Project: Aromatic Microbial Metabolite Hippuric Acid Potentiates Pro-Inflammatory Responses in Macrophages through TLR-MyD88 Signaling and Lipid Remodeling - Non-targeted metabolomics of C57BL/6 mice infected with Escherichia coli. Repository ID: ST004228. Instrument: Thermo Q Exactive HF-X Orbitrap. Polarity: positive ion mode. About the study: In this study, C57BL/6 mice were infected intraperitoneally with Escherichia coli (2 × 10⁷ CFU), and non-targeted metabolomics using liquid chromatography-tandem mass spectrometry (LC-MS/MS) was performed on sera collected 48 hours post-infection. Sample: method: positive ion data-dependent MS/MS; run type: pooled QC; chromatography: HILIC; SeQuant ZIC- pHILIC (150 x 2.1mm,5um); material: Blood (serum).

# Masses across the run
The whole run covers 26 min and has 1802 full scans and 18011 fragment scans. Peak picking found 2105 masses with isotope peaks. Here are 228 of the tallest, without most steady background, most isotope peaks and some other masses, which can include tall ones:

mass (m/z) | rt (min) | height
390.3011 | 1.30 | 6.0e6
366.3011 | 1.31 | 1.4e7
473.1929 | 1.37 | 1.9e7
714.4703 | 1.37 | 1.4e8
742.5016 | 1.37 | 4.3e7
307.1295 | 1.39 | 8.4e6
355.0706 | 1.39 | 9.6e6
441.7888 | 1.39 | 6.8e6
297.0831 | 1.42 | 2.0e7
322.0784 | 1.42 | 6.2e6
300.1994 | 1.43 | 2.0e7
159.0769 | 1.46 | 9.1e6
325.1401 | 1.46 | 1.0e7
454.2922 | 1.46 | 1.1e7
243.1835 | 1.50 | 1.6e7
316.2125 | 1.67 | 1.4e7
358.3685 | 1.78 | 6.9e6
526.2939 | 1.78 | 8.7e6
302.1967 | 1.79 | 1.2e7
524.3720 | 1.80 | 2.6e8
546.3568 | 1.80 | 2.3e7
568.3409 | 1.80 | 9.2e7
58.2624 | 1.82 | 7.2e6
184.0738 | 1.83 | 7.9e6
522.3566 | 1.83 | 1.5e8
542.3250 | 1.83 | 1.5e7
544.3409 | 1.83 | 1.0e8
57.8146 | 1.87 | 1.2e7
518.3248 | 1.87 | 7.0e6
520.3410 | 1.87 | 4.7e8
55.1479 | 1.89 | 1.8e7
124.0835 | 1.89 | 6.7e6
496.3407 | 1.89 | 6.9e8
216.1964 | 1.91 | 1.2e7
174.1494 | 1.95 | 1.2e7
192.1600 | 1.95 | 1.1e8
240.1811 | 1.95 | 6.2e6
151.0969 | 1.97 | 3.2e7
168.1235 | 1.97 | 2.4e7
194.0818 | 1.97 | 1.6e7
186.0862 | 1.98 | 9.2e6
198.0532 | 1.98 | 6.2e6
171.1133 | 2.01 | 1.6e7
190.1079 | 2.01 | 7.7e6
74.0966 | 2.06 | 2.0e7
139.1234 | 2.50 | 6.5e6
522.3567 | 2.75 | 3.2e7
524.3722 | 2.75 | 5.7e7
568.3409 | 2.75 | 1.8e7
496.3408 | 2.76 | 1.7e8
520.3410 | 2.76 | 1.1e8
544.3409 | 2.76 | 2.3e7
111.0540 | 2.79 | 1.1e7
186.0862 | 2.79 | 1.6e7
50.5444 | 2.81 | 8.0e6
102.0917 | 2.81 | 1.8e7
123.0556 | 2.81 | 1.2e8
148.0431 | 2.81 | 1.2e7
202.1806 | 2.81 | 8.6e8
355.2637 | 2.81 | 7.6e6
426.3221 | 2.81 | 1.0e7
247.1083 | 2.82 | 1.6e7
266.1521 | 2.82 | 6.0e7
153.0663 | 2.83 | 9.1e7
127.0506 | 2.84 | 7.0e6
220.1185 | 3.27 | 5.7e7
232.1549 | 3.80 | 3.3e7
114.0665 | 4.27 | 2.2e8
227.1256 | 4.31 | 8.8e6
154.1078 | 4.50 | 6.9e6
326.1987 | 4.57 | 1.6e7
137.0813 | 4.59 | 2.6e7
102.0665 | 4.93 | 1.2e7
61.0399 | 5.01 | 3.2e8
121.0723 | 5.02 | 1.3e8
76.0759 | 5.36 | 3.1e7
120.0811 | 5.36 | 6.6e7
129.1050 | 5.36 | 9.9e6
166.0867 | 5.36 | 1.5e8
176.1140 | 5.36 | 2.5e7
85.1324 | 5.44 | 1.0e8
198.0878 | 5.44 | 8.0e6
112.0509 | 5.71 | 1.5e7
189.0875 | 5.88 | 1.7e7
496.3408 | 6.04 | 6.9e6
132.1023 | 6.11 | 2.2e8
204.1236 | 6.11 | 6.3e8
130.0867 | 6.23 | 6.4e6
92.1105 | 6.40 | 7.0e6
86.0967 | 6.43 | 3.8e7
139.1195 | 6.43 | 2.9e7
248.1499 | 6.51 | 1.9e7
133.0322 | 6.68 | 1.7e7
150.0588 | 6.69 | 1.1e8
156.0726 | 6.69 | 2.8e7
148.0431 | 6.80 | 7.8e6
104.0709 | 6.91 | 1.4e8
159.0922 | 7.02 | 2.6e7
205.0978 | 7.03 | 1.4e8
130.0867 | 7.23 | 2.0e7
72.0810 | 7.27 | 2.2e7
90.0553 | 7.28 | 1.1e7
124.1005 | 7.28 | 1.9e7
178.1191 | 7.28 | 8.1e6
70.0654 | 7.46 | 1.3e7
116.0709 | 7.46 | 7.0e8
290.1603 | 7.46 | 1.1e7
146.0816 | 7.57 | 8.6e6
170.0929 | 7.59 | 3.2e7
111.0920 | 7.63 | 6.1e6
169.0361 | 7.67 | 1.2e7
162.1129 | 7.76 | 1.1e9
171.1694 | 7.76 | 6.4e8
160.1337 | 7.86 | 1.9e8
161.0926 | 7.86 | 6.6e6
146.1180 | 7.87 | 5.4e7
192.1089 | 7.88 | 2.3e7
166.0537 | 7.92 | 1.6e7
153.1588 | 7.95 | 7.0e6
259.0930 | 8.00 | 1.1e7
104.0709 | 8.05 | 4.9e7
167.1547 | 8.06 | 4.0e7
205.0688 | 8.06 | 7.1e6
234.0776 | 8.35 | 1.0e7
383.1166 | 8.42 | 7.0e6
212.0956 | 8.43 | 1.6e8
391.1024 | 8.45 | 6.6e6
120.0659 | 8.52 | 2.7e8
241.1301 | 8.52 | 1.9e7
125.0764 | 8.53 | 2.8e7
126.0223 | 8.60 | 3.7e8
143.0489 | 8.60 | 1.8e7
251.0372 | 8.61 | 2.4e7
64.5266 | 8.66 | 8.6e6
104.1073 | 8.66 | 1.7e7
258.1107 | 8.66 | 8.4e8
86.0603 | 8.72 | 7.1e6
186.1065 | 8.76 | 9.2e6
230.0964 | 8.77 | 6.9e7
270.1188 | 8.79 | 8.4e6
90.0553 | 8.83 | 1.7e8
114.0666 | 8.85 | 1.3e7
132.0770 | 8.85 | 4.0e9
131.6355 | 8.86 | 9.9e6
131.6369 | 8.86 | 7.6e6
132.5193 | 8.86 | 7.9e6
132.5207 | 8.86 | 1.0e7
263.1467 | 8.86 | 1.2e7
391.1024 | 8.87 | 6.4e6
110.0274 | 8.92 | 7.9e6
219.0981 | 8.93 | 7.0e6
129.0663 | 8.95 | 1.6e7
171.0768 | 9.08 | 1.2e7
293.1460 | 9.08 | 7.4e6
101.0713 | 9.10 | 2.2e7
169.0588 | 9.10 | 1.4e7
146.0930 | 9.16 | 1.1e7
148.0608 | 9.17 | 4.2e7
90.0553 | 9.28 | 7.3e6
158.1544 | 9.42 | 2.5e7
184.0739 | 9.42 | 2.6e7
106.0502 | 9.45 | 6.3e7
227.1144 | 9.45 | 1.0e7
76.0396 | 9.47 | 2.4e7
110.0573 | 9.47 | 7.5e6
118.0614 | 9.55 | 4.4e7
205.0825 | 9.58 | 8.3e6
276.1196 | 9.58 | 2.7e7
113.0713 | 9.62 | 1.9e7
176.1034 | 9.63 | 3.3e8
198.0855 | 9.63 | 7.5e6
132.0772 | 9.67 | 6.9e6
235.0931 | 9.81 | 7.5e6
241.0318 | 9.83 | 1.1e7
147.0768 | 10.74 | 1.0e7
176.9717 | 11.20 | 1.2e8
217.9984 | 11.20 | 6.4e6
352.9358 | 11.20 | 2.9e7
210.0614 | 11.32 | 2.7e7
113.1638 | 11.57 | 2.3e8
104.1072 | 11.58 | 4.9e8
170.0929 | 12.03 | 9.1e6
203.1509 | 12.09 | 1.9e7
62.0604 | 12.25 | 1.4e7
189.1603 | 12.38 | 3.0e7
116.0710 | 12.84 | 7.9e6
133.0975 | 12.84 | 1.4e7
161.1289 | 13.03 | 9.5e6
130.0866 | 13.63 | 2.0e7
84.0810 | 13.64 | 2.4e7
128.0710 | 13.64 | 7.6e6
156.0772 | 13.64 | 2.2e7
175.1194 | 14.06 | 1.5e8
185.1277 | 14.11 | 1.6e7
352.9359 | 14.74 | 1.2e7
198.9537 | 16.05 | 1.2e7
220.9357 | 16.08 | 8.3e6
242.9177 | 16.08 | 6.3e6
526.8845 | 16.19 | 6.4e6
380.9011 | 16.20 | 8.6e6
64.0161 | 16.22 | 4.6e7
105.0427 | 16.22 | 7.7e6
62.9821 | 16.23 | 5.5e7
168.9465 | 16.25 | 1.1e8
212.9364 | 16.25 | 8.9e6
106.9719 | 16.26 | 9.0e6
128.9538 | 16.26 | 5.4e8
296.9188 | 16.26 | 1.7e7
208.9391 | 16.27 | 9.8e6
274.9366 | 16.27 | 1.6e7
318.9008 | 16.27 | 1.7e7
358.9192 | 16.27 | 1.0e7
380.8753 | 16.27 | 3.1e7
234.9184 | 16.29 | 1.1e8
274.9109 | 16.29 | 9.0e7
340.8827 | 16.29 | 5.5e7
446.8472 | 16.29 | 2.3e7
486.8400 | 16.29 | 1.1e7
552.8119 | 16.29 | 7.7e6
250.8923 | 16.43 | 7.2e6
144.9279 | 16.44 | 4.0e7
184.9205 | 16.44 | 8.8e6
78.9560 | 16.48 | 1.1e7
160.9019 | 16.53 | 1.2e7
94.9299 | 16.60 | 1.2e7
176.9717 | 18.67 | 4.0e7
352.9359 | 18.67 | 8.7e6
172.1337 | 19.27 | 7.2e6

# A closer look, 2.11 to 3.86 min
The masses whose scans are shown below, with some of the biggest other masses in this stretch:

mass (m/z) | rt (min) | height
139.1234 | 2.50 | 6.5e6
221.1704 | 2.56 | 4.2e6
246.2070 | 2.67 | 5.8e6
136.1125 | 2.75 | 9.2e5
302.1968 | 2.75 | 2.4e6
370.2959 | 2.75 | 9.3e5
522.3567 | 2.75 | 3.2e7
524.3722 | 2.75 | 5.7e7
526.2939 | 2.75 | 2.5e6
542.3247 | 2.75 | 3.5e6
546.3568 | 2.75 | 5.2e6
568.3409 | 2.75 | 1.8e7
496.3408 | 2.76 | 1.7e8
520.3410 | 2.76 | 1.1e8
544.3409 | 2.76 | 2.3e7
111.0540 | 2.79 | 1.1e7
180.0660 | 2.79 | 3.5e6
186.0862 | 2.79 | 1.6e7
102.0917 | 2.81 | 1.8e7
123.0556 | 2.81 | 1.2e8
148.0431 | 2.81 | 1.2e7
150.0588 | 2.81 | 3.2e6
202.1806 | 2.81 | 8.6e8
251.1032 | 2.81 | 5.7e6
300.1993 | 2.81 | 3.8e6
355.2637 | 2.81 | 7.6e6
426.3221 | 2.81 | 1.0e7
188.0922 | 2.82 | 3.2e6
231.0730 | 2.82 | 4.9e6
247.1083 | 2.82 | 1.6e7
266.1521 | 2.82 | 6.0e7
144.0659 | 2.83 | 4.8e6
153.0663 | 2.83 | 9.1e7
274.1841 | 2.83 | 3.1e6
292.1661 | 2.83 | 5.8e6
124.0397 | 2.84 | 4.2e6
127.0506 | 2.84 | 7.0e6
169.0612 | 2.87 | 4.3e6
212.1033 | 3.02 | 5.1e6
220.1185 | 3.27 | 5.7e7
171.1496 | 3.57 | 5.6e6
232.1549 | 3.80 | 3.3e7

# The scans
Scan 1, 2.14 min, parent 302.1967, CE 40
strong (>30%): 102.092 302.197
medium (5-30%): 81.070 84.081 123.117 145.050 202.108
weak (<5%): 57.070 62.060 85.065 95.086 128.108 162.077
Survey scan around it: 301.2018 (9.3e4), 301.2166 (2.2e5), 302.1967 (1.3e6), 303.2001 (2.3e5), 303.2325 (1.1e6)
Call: Tentatively CC1(C)CC(OC(=O)CCC(=O)O)CC(C)(C)N1CCO or a related isomer (C15H27NO5, [M+H]+).

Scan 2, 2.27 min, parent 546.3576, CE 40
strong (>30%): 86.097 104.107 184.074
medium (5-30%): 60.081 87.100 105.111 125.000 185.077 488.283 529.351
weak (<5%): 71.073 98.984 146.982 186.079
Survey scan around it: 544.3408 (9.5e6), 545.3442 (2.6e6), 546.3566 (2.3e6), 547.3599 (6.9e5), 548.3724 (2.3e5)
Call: Fragment formulas: 184.074 C5H15NO4P+, 104.107 C5H14NO+. Tentatively the lipid LPC 20:3 (C28H52NO7P, [M+H]+).

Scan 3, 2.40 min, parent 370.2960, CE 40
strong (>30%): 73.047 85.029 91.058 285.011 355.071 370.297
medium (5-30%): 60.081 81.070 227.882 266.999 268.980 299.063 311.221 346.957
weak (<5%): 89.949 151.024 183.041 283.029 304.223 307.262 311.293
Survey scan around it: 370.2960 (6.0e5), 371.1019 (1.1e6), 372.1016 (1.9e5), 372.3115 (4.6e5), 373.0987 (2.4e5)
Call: Peaks explained: 85.029 C4H5O2+, 81.070 C6H9+, 60.081 C3H10N+. Lipid: CAR 14:1 (C21H39NO4, [M+H]+).

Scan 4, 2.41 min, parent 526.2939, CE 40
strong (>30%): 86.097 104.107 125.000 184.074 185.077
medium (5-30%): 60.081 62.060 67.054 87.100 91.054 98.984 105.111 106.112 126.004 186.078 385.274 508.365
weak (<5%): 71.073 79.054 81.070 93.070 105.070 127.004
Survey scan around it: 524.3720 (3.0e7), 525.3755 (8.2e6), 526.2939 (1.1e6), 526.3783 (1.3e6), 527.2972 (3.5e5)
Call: Assigned product ions: 184.074 C5H15NO4P+, 104.107 C5H14NO+. Ion formula C27H45NO7P+; adduct and structure open. Class: Glycerophospholipids.

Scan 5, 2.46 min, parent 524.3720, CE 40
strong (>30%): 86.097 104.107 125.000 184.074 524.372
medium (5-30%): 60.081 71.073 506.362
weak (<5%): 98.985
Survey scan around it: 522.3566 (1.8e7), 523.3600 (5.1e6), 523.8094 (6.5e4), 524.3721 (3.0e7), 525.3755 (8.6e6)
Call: Fragments are those of a lysophosphatidylcholine. Mass fits LPC 18:0, C26H54NO7P, as [M+H]+. Branching and the place of the chain on the backbone are not determined.

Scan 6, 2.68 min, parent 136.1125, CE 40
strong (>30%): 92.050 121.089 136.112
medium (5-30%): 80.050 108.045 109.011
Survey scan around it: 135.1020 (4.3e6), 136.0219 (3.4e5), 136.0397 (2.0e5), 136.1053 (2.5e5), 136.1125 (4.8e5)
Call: Ion formula C9H14N+; adduct and structure open.

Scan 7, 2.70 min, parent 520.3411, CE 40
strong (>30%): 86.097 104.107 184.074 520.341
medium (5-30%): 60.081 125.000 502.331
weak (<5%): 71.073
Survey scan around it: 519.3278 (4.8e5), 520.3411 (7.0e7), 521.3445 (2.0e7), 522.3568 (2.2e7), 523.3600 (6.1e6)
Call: Fragments are those of a lysophosphatidylcholine. Mass fits LPC 18:2, C26H50NO7P, as [M+H]+. The chain is known only by its carbons and double bonds.

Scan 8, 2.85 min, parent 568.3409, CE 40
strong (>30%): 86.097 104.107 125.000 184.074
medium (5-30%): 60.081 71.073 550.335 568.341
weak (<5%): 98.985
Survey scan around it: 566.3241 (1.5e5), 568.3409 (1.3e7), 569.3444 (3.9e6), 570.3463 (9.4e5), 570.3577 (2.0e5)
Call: This mass peaks at the same time as that of scan 2, and the two masses fit one molecule, C28H52NO7P, as [M+H]+ there and [M+Na]+ here. From this scan alone: Assigned product ions: 184.074 C5H15NO4P+, 104.107 C5H14NO+, 86.097 C5H12N+. Lipid: LPC 22:6 (C30H50NO7P, [M+H]+). The chain is known only by its carbons and double bonds.

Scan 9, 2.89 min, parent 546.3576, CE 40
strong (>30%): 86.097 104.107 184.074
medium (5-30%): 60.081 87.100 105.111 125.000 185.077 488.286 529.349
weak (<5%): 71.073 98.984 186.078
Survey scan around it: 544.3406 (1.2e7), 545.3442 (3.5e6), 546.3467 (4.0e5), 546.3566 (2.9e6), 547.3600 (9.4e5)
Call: lysophosphatidylcholine; LPC 20:3; C28H52NO7P; [M+H]+. The chain is known only by its carbons and double bonds.

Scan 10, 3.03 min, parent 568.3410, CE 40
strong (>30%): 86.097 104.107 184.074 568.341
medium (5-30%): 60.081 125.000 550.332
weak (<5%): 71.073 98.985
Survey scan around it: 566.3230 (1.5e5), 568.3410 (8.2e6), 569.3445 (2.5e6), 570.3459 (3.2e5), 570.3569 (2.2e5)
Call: Elutes with scan 9, and together they fit one molecule, C28H52NO7P, as [M+H]+ there and [M+Na]+ here. Without that clue: Peaks explained: 184.074 C5H15NO4P+, 104.107 C5H14NO+, 86.097 C5H12N+. Fragments are those of a lysophosphatidylcholine. Mass fits LPC 22:6, C30H50NO7P, as [M+H]+. Double-bond position and branching are not determined.

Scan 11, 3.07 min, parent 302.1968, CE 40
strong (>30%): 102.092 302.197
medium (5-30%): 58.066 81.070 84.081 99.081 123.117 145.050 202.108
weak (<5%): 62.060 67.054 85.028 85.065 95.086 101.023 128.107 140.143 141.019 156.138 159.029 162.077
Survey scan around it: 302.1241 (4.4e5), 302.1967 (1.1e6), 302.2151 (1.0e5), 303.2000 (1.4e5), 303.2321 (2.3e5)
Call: Assigned ions: 123.117 C9H15+, 102.092 C5H12NO+, 58.066 C3H8N+. C15H28NO5+; most likely C15H27NO5 as [M+H]+. No structure assigned.

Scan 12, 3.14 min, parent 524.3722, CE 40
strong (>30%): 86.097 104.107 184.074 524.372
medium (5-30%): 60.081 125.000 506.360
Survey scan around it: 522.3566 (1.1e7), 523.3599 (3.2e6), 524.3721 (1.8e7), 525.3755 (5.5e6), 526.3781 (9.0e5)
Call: LPC 18:0, C26H54NO7P, [M+H]+; lysophosphatidylcholine by its class-specific fragments. The spectrum gives chain length, not branching or attachment site.

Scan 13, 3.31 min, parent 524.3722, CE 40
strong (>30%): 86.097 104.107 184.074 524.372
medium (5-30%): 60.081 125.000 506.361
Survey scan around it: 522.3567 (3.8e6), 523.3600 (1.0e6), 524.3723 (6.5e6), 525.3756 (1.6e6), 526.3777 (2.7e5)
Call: lysophosphatidylcholine; LPC 18:0; C26H54NO7P; [M+H]+. The spectrum gives chain length, not branching or attachment site.

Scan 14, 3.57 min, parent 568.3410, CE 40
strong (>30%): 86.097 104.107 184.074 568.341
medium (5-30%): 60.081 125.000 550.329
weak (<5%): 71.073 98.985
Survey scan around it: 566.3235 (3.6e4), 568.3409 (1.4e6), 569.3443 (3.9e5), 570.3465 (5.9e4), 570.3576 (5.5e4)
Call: This mass peaks at the same time as that of scan 9, and together they fit one molecule, C28H52NO7P, as [M+H]+ there and [M+Na]+ here. From this scan alone: LPC 22:6, C30H50NO7P, [M+H]+; lysophosphatidylcholine by its class-specific fragments.

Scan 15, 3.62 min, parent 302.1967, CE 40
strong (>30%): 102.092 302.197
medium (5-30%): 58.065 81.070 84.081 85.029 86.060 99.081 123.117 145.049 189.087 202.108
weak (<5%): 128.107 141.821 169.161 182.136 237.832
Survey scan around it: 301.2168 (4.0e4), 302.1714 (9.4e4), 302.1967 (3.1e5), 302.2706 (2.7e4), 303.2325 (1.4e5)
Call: Assigned product ions: 102.092 C5H12NO+, 81.070 C6H9+. Best ion formula, uncertain: C15H28NO5+.
Chance of each structure for C15H27NO5 [M+H]+: CC1(C)CC(OC(=O)CCC(=O)O)CC(C)(C)N1CCO (0.13); CC1(C)CC(O)CC(C)(C)N1CCOC(=O)CCC(=O)O (0.08); CC(O)N1C(C)(C)CC(OC(=O)CCC(=O)O)CC1(C)C (0.05); CCON1C(C)(C)CC(OC(=O)CCC(=O)O)CC1(C)C (0.05); something else (0.69)

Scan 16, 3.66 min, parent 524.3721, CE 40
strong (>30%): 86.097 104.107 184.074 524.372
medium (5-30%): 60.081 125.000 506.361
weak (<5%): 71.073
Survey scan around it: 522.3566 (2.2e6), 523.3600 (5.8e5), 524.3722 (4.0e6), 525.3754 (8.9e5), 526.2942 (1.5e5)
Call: Fragment formulas: 184.074 C5H15NO4P+, 104.107 C5H14NO+, 86.097 C5H12N+. Lipid: LPC 18:0 (C26H54NO7P, [M+H]+).

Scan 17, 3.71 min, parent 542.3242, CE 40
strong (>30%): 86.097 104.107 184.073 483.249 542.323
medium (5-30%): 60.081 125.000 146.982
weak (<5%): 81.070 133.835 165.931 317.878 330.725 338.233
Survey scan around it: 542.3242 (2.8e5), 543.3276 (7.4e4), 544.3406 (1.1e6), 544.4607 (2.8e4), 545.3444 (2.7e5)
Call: This mass peaks at the same time as that of scan 7, and together they fit one molecule, C26H50NO7P, as [M+H]+ there and [M+Na]+ here. Going by this scan only: Probably LPC 20:5, C28H48NO7P, as [M+H]+.

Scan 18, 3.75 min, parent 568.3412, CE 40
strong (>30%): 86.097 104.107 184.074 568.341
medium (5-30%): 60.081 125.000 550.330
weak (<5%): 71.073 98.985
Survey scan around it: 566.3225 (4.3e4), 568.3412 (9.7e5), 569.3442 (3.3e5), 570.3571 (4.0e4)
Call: This mass peaks at the same time as that of scan 9, and the two masses fit one molecule, C28H52NO7P, as [M+H]+ there and [M+Na]+ here. From this scan alone: Fragments: 184.074 C5H15NO4P+, 125.000 C2H6O4P+, 104.107 C5H14NO+, 86.097 C5H12N+. LPC 22:6, C30H50NO7P, [M+H]+; lysophosphatidylcholine by its class-specific fragments.

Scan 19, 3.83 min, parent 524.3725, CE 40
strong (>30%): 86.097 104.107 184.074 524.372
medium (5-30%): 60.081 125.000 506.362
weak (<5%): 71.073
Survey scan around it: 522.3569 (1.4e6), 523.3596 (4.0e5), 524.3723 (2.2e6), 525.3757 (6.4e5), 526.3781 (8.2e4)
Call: Fragment formulas: 184.074 C5H15NO4P+, 104.107 C5H14NO+, 86.097 C5H12N+. Lipid: LPC 18:0 (C26H54NO7P, [M+H]+). The spectrum gives chain length, not branching or attachment site.

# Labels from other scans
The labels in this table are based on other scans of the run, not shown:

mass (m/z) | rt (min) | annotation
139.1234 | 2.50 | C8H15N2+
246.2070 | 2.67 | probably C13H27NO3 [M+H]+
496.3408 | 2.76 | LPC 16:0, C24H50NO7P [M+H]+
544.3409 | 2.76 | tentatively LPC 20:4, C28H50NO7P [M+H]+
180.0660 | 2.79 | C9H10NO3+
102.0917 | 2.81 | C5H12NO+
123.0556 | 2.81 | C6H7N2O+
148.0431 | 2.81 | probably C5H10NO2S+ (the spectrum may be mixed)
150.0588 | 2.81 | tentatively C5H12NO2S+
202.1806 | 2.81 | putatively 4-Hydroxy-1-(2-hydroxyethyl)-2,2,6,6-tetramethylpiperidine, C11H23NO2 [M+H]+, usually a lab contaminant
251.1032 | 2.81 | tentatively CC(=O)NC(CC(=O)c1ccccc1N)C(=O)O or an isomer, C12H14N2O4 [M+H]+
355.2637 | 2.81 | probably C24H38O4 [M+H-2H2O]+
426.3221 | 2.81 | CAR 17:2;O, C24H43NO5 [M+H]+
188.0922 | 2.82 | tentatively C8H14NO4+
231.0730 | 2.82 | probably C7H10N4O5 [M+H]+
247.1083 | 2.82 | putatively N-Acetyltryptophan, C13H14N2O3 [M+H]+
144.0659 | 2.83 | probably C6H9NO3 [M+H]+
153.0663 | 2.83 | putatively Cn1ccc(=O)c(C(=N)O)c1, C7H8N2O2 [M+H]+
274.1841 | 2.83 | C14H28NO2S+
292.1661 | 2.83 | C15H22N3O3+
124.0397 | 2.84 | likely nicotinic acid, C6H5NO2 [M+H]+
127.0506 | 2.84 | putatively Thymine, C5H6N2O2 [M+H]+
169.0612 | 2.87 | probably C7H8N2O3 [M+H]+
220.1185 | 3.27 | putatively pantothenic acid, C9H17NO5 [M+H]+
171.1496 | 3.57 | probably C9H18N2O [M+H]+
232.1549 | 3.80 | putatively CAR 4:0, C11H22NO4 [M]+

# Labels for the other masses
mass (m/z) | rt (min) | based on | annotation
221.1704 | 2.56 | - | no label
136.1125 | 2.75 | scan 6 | C9H14N+
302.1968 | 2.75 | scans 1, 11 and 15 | tentatively CC1(C)CC(OC(=O)CCC(=O)O)CC(C)(C)N1CCO or an isomer, C15H27NO5 [M+H]+, usually a lab contaminant
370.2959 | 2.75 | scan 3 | CAR 14:1, C21H39NO4 [M+H]+
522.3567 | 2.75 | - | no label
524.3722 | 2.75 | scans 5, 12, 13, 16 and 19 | LPC 18:0, C26H54NO7P [M+H]+
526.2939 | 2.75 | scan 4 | C27H45NO7P+
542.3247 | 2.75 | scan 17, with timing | likely LPC 20:5, C28H48NO7P [M+H]+, though it may just be [M+Na]+ of the molecule that gives 520.3410 (LPC 18:2)
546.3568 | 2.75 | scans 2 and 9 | LPC 20:3, C28H52NO7P [M+H]+
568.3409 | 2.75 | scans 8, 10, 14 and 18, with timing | LPC 22:6, C30H50NO7P [M+H]+, though it may just be [M+Na]+ of the molecule that gives 546.3568 (LPC 20:3)
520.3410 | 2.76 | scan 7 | LPC 18:2, C26H50NO7P [M+H]+
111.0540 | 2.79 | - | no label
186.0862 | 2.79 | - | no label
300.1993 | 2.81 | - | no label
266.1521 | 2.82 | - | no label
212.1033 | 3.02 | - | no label